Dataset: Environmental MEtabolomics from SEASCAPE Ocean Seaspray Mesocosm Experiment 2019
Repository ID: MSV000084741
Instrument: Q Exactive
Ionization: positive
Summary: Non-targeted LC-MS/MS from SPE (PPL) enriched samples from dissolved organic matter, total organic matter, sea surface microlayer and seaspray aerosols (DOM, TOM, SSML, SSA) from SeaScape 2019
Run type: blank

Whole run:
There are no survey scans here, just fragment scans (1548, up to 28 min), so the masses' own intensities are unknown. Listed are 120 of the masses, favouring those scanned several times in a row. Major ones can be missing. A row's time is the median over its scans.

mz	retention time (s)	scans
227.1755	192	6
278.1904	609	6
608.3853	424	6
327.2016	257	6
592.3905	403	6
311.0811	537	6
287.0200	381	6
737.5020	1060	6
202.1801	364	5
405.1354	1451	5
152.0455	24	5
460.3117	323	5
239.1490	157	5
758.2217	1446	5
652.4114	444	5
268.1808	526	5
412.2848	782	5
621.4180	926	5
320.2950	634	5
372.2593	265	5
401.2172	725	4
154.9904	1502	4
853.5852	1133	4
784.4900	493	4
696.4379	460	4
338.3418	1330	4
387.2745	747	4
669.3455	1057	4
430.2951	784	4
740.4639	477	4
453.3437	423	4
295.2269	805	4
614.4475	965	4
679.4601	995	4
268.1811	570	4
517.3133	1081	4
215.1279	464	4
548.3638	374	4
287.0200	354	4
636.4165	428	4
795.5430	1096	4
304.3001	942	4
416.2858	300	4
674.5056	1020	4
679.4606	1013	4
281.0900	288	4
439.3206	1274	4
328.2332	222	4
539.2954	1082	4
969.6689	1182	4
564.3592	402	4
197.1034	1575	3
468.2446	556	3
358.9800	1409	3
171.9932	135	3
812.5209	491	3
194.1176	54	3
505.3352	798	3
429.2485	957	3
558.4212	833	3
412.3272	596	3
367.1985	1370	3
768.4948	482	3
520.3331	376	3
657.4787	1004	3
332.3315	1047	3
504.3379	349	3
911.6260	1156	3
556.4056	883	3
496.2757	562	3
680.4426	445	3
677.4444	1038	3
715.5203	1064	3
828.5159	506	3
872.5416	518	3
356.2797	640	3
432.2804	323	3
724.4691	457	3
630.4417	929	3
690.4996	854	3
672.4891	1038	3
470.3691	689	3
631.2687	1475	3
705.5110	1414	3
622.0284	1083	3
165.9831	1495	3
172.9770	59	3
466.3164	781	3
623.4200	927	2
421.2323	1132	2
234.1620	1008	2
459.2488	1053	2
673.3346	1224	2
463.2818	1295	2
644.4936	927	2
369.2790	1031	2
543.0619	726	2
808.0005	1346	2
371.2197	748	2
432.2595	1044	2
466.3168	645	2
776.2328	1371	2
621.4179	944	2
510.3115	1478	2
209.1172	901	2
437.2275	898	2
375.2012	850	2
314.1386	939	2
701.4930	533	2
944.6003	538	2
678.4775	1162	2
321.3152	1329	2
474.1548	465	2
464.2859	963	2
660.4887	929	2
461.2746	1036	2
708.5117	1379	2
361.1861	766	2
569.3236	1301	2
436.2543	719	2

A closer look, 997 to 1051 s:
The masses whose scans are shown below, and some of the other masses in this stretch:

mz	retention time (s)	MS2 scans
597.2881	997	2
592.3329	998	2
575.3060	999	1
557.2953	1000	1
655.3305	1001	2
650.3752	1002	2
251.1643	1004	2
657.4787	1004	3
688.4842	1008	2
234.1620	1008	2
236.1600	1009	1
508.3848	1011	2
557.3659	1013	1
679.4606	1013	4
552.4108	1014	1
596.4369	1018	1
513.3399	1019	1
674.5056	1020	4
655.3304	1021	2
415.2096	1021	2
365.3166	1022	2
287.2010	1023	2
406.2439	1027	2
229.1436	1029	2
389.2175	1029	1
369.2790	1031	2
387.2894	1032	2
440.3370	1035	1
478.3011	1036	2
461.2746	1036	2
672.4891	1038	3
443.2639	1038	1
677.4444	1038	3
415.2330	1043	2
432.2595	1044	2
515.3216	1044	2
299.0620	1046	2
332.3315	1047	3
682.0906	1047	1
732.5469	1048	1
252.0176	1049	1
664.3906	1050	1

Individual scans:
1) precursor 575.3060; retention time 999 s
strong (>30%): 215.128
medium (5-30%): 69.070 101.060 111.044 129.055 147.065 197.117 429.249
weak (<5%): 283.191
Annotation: C28H47O12+; most likely C28H46O12 as [M+H]+. No structure assigned. Estimated probability 0.89.
Peak formulas, by exact mass: 429.249 C22H37O8+; 215.128 C11H19O4+; 197.117 C11H17O3+; 147.065 C6H11O4+; 129.055 C6H9O3+; 111.044 C6H7O2+; 101.060 C5H9O2+; 69.070 C5H9+
Ranked candidates for C28H46O12 [M+H]+: CC(C)(COC(=O)CCCCC(=O)O)COC(=O)CCCCC(=O)OCC(C)(C)COC(=O)CCCCC(=O)O (in silico) (0.22); something else (0.78)

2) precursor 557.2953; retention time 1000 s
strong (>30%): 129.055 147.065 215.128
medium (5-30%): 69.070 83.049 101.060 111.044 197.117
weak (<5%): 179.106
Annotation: Comes out with scan 1, and together they fit one molecule, C28H46O12, as [M+H]+ there and [M+H-H2O]+ here. The ion is then C28H45O11+.
Peak formulas, by exact mass: 215.128 C11H19O4+; 197.117 C11H17O3+; 179.106 C11H15O2+; 147.065 C6H11O4+; 129.055 C6H9O3+; 111.044 C6H7O2+; 101.060 C5H9O2+; 83.049 C5H7O+; 69.070 C5H9+

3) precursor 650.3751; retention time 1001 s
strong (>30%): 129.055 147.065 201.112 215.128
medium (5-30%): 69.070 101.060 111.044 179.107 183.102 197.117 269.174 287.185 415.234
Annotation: C31H56NO13+; most likely C31H52O13 as [M+NH4]+. No structure assigned. Estimated probability 0.97.
Peak formulas, by exact mass: 415.234 C21H35O8+; 287.185 C15H27O5+; 269.174 C15H25O4+; 215.128 C11H19O4+; 201.112 C10H17O4+; 197.117 C11H17O3+; 183.102 C10H15O3+; 179.107 C11H15O2+; 147.065 C6H11O4+; 129.055 C6H9O3+; 111.044 C6H7O2+; 101.060 C5H9O2+; 69.070 C5H9+

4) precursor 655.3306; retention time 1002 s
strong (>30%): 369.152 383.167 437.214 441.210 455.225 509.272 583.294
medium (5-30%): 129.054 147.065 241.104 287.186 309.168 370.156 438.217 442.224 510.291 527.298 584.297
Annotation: Comes out with scan 3, and the two masses fit one molecule, C31H52O13, as [M+NH4]+ there and [M+Na]+ here. So this ion is probably C31H52NaO13+.
Peak formulas, by exact mass: 509.272 C25H42NaO9+; 455.225 C21H36NaO9+; 441.210 C20H34NaO9+; 437.214 C21H34NaO8+; 383.167 C17H28NaO8+; 369.152 C16H26NaO8+; 309.168 C15H26NaO5+; 287.186 C15H27O5+; 241.104 C10H18NaO5+; 147.065 C6H11O4+; 129.054 C6H9O3+

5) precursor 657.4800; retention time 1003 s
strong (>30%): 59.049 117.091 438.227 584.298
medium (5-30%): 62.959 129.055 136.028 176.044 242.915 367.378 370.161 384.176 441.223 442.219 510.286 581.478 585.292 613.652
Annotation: Ion formula probably C33H69O12+. A better scan would help confirm this.

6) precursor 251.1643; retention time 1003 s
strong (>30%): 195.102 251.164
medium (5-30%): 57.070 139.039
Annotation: [M+H]+ of C15H22O3; best candidate, uncertain: 3,5-Di-Tert-Butyl-4-Hydroxybenzoic Acid, CC(C)(C)c1cc(C(=O)O)cc(C(C)(C)C)c1O. Estimated probability 0.57.
Peak formulas, by exact mass: 251.164 precursor; 195.102 C11H15O3+ (C4H8 lost); 139.039 C7H7O3+; 57.070 C4H9+
Ranked candidates for C15H22O3 [M+H]+: 3,5-Di-Tert-Butyl-4-Hydroxybenzoic Acid, CC(C)(C)c1cc(C(=O)O)cc(C(C)(C)C)c1O (0.57); something else (0.43)

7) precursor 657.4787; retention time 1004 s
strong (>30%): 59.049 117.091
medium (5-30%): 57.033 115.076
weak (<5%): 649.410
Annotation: Likely PPG (11), CC(O)COC(C)COC(C)COC(C)COC(C)COC(C)COC(C)COC(C)COC(C)COC(C)COC(C)CO (C33H68O12, [M+H]+). Estimated probability 0.90.
Peak formulas, by exact mass: 117.091 C6H13O2+; 115.076 C6H11O2+; 59.049 C3H7O+; 57.033 C3H5O+
Ranked candidates for C33H68O12 [M+H]+: PPG (11), CC(O)COC(C)COC(C)COC(C)COC(C)COC(C)COC(C)COC(C)COC(C)COC(C)COC(C)CO (0.90); something else (0.10)

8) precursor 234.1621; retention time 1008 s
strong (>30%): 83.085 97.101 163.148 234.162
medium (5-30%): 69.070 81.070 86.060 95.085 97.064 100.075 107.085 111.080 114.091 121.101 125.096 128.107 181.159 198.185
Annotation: Ion formula probably C12H25ClNO+. Estimated probability 0.79.
Peak formulas, by exact mass: 234.162 precursor; 198.185 C12H24NO+ (HCl lost); 128.107 C7H14NO+; 125.096 C8H13O+; 121.101 C9H13+; 114.091 C6H12NO+; 111.080 C7H11O+; 107.085 C8H11+; 100.075 C5H10NO+; 97.101 C7H13+; 97.064 C6H9O+; 95.085 C7H11+; 86.060 C4H8NO+; 83.085 C6H11+; 81.070 C6H9+; 69.070 C5H9+

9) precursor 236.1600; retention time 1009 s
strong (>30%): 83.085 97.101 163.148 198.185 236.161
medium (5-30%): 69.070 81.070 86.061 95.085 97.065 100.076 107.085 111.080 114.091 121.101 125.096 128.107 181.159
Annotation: Low-mass fragments fit 163.148 C12H19+, 128.107 C7H14NO+, 114.091 C6H12NO+, 111.080 C7H11O+, 100.076 C5H10NO+, 97.101 C7H13+, 97.065 C6H9O+, 95.085 C7H11+, 86.061 C4H8NO+, 83.085 C6H11+, 81.070 C6H9+, 69.070 C5H9+.

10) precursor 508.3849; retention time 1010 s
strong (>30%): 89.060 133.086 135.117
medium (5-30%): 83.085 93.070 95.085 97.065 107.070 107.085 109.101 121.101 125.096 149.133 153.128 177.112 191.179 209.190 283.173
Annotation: C26H54NO8+; most likely C26H50O8 as [M+NH4]+. No structure assigned. Estimated probability 0.77.
Peak formulas, by exact mass: 209.190 C14H25O+; 191.179 C14H23+; 177.112 C8H17O4+; 153.128 C10H17O+; 149.133 C11H17+; 135.117 C10H15+; 133.086 C6H13O3+; 125.096 C8H13O+; 121.101 C9H13+; 109.101 C8H13+; 107.085 C8H11+; 107.070 C4H11O3+; 97.065 C6H9O+; 95.085 C7H11+; 93.070 C7H9+; 89.060 C4H9O2+; 83.085 C6H11+

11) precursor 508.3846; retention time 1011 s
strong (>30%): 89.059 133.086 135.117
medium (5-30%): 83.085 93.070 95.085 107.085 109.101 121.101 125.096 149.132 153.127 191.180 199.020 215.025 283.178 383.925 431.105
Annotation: C26H54NO8+; most likely C26H50O8 as [M+NH4]+. No structure assigned. Estimated probability 0.74.
Peak formulas, by exact mass: 191.180 C14H23+; 153.127 C10H17O+; 149.132 C11H17+; 135.117 C10H15+; 133.086 C6H13O3+; 125.096 C8H13O+; 121.101 C9H13+; 109.101 C8H13+; 107.085 C8H11+; 95.085 C7H11+; 93.070 C7H9+; 89.059 C4H9O2+; 83.085 C6H11+

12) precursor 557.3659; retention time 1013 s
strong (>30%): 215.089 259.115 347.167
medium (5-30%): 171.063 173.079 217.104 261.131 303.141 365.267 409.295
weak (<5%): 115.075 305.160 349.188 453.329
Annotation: Ion formula probably C28H54NaO9+. Estimated probability 0.68.
Peak formulas, by exact mass: 365.267 C20H38NaO4+; 347.167 C14H28NaO8+; 303.141 C12H24NaO7+; 261.131 C10H22NaO6+; 259.115 C10H20NaO6+; 217.104 C8H18NaO5+; 215.089 C8H16NaO5+; 173.079 C6H14NaO4+; 171.063 C6H12NaO4+

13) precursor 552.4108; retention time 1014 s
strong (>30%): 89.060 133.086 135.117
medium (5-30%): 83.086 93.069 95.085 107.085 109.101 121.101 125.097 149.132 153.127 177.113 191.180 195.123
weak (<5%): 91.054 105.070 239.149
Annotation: Ion formula probably C28H58NO9+. Estimated probability 0.64.
Peak formulas, by exact mass: 195.123 C8H19O5+; 191.180 C14H23+; 177.113 C8H17O4+; 153.127 C10H17O+; 149.132 C11H17+; 135.117 C10H15+; 133.086 C6H13O3+; 125.097 C8H13O+; 121.101 C9H13+; 109.101 C8H13+; 107.085 C8H11+; 105.070 C8H9+; 95.085 C7H11+; 93.069 C7H9+; 89.060 C4H9O2+; 83.086 C6H11+

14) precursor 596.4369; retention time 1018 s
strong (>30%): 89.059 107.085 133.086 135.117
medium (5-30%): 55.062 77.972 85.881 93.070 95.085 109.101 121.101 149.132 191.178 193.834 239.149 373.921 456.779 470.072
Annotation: Ion formula probably C30H62NO10+. Estimated probability 0.52.
Peak formulas, by exact mass: 239.149 C10H23O6+; 149.132 C11H17+; 135.117 C10H15+; 133.086 C6H13O3+; 121.101 C9H13+; 109.101 C8H13+; 107.085 C8H11+; 95.085 C7H11+; 93.070 C7H9+; 89.059 C4H9O2+

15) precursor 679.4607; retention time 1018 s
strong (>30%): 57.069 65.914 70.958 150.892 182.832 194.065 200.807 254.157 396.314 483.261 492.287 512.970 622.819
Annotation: Ion formula C33H68NaO12+; adduct and structure open. Another ion of the same compound would help confirm this.

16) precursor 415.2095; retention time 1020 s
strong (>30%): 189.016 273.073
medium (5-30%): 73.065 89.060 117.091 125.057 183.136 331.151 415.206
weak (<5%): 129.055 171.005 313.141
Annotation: C22H32NaO6+; most likely C22H32O6 as [M+Na]+. No structure assigned. Estimated probability 0.96. Likely class: Benzene and substituted derivatives.
Peak formulas, by exact mass: 415.206 precursor; 331.151 C17H24NaO5+ (C5H8O lost); 313.141 C17H22NaO4+; 273.073 C13H14NaO5+; 189.016 C8H6NaO4+; 183.136 C9H20NaO2+; 129.055 C6H9O3+; 125.057 C5H10NaO2+; 117.091 C6H13O2+; 73.065 C4H9O+

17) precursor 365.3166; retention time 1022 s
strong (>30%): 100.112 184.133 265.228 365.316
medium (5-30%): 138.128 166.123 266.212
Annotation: Tentatively N,N'-dicyclohexyldecanediamide, O=C(CCCCCCCCC(=O)NC1CCCCC1)NC1CCCCC1 or a related isomer (C22H40N2O2, [M+H]+). Estimated probability 0.50.
Peak formulas, by exact mass: 365.316 precursor; 266.212 C16H28NO2+ (C6H13N lost); 265.228 C16H29N2O+; 184.133 C10H18NO2+; 166.123 C10H16NO+; 138.128 C9H16N+; 100.112 C6H14N+
Ranked candidates for C22H40N2O2 [M+H]+: N,N'-dicyclohexyldecanediamide, O=C(CCCCCCCCC(=O)NC1CCCCC1)NC1CCCCC1 (0.39); something else (0.61)

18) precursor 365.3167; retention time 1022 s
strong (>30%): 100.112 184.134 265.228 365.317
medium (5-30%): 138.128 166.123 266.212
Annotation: Tentatively N,N'-dicyclohexyldecanediamide, O=C(CCCCCCCCC(=O)NC1CCCCC1)NC1CCCCC1 or a related isomer (C22H40N2O2, [M+H]+). Estimated probability 0.50.
Peak formulas, by exact mass: 365.317 precursor; 266.212 C16H28NO2+ (C6H13N lost); 265.228 C16H29N2O+; 184.134 C10H18NO2+; 166.123 C10H16NO+; 138.128 C9H16N+; 100.112 C6H14N+
Ranked candidates for C22H40N2O2 [M+H]+: N,N'-dicyclohexyldecanediamide, O=C(CCCCCCCCC(=O)NC1CCCCC1)NC1CCCCC1 (0.39); something else (0.61)

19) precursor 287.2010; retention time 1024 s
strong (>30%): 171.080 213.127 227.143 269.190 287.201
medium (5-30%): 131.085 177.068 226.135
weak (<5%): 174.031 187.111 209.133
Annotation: Ion formula C19H27O2+; adduct and structure open. Estimated probability 1.00.
Peak formulas, by exact mass: 287.201 precursor; 269.190 C19H25O+ (H2O lost); 227.143 C16H19O+ (C3H8O lost); 213.127 C15H17O+ (C4H10O lost); 171.080 C12H11O+; 131.085 C10H11+

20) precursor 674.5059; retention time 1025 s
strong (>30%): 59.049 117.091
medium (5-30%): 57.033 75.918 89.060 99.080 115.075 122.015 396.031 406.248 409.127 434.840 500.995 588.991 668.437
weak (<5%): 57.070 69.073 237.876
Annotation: Likely PPG (11), CC(O)COC(C)COC(C)COC(C)COC(C)COC(C)COC(C)COC(C)COC(C)COC(C)COC(C)CO (C33H68O12, [M+NH4]+). Estimated probability 0.88.
Peak formulas, by exact mass: 117.091 C6H13O2+; 115.075 C6H11O2+; 99.080 C6H11O+; 89.060 C4H9O2+ (piece *COC(C)CO); 59.049 C3H7O+; 57.070 C4H9+; 57.033 C3H5O+
Ranked candidates for C33H68O12 [M+NH4]+: PPG (11), CC(O)COC(C)COC(C)COC(C)COC(C)COC(C)COC(C)COC(C)COC(C)COC(C)COC(C)CO (0.88); something else (0.12)

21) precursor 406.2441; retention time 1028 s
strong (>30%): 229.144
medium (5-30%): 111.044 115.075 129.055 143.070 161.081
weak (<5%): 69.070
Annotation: C19H36NO8+; most likely C19H32O8 as [M+NH4]+. No structure assigned. Estimated probability 0.99.
Peak formulas, by exact mass: 229.144 C12H21O4+; 161.081 C7H13O4+; 143.070 C7H11O3+; 129.055 C6H9O3+; 115.075 C6H11O2+; 111.044 C6H7O2+
Ranked candidates for C19H32O8 [M+NH4]+: COC(=O)CCCCC(=O)OCC(C)(C)COC(=O)CCCCC(=O)OC (in silico) (0.12); something else (0.88)

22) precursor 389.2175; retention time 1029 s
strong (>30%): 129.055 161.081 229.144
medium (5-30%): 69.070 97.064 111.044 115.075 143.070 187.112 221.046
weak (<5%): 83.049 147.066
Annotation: Appears at about the same time as scan 21, and the two masses fit one molecule, C19H32O8, as [M+NH4]+ there and [M+H]+ here. So this ion is probably C19H33O8+.
Peak formulas, by exact mass: 229.144 C12H21O4+; 187.112 C13H15O+; 161.081 C7H13O4+; 147.066 C6H11O4+; 143.070 C7H11O3+; 129.055 C6H9O3+; 115.075 C6H11O2+; 111.044 C6H7O2+; 97.064 C6H9O+; 69.070 C5H9+

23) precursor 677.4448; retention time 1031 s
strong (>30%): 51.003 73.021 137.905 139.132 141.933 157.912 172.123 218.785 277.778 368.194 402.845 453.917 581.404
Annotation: Ion formula C33H66NaO12+; adduct and structure open. Another ion of the same compound would help confirm this.

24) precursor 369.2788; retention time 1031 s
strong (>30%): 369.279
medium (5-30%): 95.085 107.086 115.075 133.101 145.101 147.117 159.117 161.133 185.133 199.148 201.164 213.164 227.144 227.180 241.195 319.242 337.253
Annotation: Ion formula C25H37O2+; adduct and structure open. Estimated probability 1.00.
Peak formulas, by exact mass: 369.279 precursor; 337.253 C24H33O+ (CH4O lost); 319.242 C24H31+; 241.195 C18H25+; 227.180 C17H23+; 227.144 C16H19O+; 213.164 C16H21+; 201.164 C15H21+; 199.148 C15H19+; 185.133 C14H17+; 161.133 C12H17+; 159.117 C12H15+; 147.117 C11H15+; 145.101 C11H13+; 133.101 C10H13+; 115.075 C6H11O2+; 107.086 C8H11+; 95.085 C7H11+

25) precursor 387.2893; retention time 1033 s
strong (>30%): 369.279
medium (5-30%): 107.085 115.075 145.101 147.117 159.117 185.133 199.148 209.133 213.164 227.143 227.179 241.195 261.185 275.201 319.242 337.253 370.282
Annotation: C25H42O5, seen as [M+H-2H2O]+; assigned to Cholic Acid, Methyl Ester, COC(=O)CCC(C)C1CCC2C3C(O)CC4CC(O)CCC4(C)C3CC(O)C12C. Estimated probability 0.93.
Peak formulas, by exact mass: 369.279 C25H37O2+ (H2O lost); 337.253 C24H33O+; 319.242 C24H31+; 275.201 C18H27O2+; 261.185 C17H25O2+; 241.195 C18H25+; 227.179 C17H23+; 227.143 C16H19O+; 213.164 C16H21+; 209.133 C16H17+; 199.148 C15H19+; 185.133 C14H17+; 159.117 C12H15+; 147.117 C11H15+; 145.101 C11H13+; 115.075 C6H11O2+ (piece *C(C)CCC(=O)OC); 107.085 C8H11+
Ranked candidates for C25H42O5 [M+H-2H2O]+: Cholic Acid, Methyl Ester, COC(=O)CCC(C)C1CCC2C3C(O)CC4CC(O)CCC4(C)C3CC(O)C12C (0.93); something else (0.07)

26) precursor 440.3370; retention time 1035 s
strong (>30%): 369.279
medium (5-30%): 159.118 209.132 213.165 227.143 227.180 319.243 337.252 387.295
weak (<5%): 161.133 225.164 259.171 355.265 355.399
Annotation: Elutes with scan 25, and together they fit one molecule, C25H42O5, as [M+H-2H2O]+ there and [M+NH4]+ here. The ion is then C25H46NO5+.
Peak formulas, by exact mass: 369.279 C25H37O2+; 337.252 C24H33O+; 227.180 C17H23+; 227.143 C16H19O+; 225.164 C17H21+; 213.165 C16H21+; 209.132 C16H17+; 159.118 C12H15+
Ranked candidates for C25H42O5 [M+NH4]+: Cholic Acid, Methyl Ester, COC(=O)CCC(C)C1CCC2C3C(O)CC4CC(O)CCC4(C)C3CC(O)C12C (0.19); CC(CC(C)C1CCC2C3C(O)CC4CC(O)CCC4(C)C3CC(O)C12C)C(=O)O (0.05); something else (0.76)

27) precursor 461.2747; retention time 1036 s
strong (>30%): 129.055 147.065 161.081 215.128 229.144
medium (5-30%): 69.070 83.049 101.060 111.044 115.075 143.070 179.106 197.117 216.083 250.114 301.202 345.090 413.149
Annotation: C23H41O9+; most likely C23H40O9 as [M+H]+. No structure assigned. Estimated probability 0.97.
Peak formulas, by exact mass: 301.202 C16H29O5+; 229.144 C12H21O4+; 215.128 C11H19O4+; 197.117 C11H17O3+; 179.106 C11H15O2+; 161.081 C7H13O4+; 147.065 C6H11O4+; 143.070 C7H11O3+; 129.055 C6H9O3+; 115.075 C6H11O2+; 111.044 C6H7O2+; 101.060 C5H9O2+; 83.049 C5H7O+; 69.070 C5H9+

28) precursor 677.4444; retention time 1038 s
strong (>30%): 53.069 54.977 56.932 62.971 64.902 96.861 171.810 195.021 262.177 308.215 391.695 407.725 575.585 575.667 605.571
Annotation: Ion formula C33H66NaO12+; adduct and structure open. Another ion of the same compound would help confirm this.

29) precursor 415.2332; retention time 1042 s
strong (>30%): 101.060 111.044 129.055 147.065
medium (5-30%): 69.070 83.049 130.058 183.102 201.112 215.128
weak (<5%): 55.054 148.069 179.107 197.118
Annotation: C21H35O8+; most likely C21H34O8 as [M+H]+. No structure assigned. Estimated probability 0.85.
Peak formulas, by exact mass: 215.128 C11H19O4+; 201.112 C10H17O4+; 197.118 C11H17O3+; 183.102 C10H15O3+; 179.107 C11H15O2+; 147.065 C6H11O4+; 129.055 C6H9O3+; 111.044 C6H7O2+; 101.060 C5H9O2+; 83.049 C5H7O+; 69.070 C5H9+

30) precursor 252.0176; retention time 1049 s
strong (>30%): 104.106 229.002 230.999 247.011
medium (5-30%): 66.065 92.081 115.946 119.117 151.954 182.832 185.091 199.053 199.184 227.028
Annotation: Not annotated.

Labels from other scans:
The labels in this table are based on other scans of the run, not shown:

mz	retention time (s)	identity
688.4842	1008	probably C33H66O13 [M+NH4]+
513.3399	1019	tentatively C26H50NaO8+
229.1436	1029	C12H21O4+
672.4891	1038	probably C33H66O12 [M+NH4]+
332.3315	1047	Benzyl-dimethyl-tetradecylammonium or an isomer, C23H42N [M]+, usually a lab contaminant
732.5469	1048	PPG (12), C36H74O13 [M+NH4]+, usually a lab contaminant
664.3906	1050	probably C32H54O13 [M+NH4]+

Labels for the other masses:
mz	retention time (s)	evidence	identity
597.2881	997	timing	probably [M+Na]+ of the molecule that gives 575.3060 (C28H46O12)
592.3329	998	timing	probably [M+NH4]+ of the molecule that gives 575.3060 (C28H46O12)
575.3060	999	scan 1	probably C28H46O12 [M+H]+
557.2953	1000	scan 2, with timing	probably [M+H-H2O]+ of the molecule that gives 575.3060 (C28H46O12)
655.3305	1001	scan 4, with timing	probably [M+Na]+ of the molecule that gives 650.3752 (C31H52O13)
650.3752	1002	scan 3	probably C31H52O13 [M+NH4]+
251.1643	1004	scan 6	tentatively 3,5-Di-Tert-Butyl-4-Hydroxybenzoic Acid, C15H22O3 [M+H]+, usually a lab contaminant
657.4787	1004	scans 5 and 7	likely PPG (11), C33H68O12 [M+H]+, usually a lab contaminant
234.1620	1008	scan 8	tentatively C12H25ClNO+
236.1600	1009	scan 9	no label
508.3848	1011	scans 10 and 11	probably C26H50O8 [M+NH4]+
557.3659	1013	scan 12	tentatively C28H54NaO9+
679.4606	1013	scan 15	probably C33H68NaO12+
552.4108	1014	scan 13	tentatively C28H58NO9+
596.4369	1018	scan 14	tentatively C30H62NO10+
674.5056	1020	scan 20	likely PPG (11), C33H68O12 [M+NH4]+, usually a lab contaminant
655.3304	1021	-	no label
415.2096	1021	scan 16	probably C22H32O6 [M+Na]+
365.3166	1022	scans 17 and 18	tentatively N,N'-dicyclohexyldecanediamide or an isomer, C22H40N2O2 [M+H]+
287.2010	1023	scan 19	C19H27O2+
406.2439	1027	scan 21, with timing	probably [M+NH4]+ of the molecule that gives 389.2175 (C19H32O8)
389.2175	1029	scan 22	probably C19H32O8 [M+H]+
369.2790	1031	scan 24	C25H37O2+
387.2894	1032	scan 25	Cholic Acid, Methyl Ester, C25H42O5 [M+H-2H2O]+
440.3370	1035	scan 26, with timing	probably [M+NH4]+ of the molecule that gives 387.2894 (Cholic Acid, Methyl Ester)
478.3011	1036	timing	probably [M+NH4]+ of the molecule that gives 461.2746 (C23H40O9)
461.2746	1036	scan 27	probably C23H40O9 [M+H]+
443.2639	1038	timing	probably [M+H-H2O]+ of the molecule that gives 461.2746 (C23H40O9)
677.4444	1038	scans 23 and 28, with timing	probably [M+Na]+ of the molecule that gives 672.4891 (C33H66O12)
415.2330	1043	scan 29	probably C21H34O8 [M+H]+
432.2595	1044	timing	probably [M+NH4]+ of the molecule that gives 415.2330 (C21H34O8)
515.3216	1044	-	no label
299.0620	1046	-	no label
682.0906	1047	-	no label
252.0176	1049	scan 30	no label

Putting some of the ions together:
- At 999 s, 4 masses probably come from one molecule, C28H46O12: 575.3060 [M+H]+, 597.2881 [M+Na]+, 592.3329 [M+NH4]+ and 557.2953 [M+H-H2O]+.
- At 1002 s, 2 masses probably come from one molecule, C31H52O13: 650.3752 [M+NH4]+ and 655.3305 [M+Na]+.
- At 1029 s, 2 masses probably come from one molecule, C19H32O8: 389.2175 [M+H]+ and 406.2439 [M+NH4]+.
- At 1032 s, 2 masses probably come from one molecule, Cholic Acid, Methyl Ester (C25H42O5): 387.2894 [M+H-2H2O]+ and 440.3370 [M+NH4]+.
- At 1036 s, 3 masses probably come from one molecule, C23H40O9: 461.2746 [M+H]+, 478.3011 [M+NH4]+ and 443.2639 [M+H-H2O]+.
- At 1038 s, 2 masses probably come from one molecule, C33H66O12: 672.4891 [M+NH4]+ and 677.4444 [M+Na]+.
- At 1043 s, 2 masses probably come from one molecule, C21H34O8: 415.2330 [M+H]+ and 432.2595 [M+NH4]+.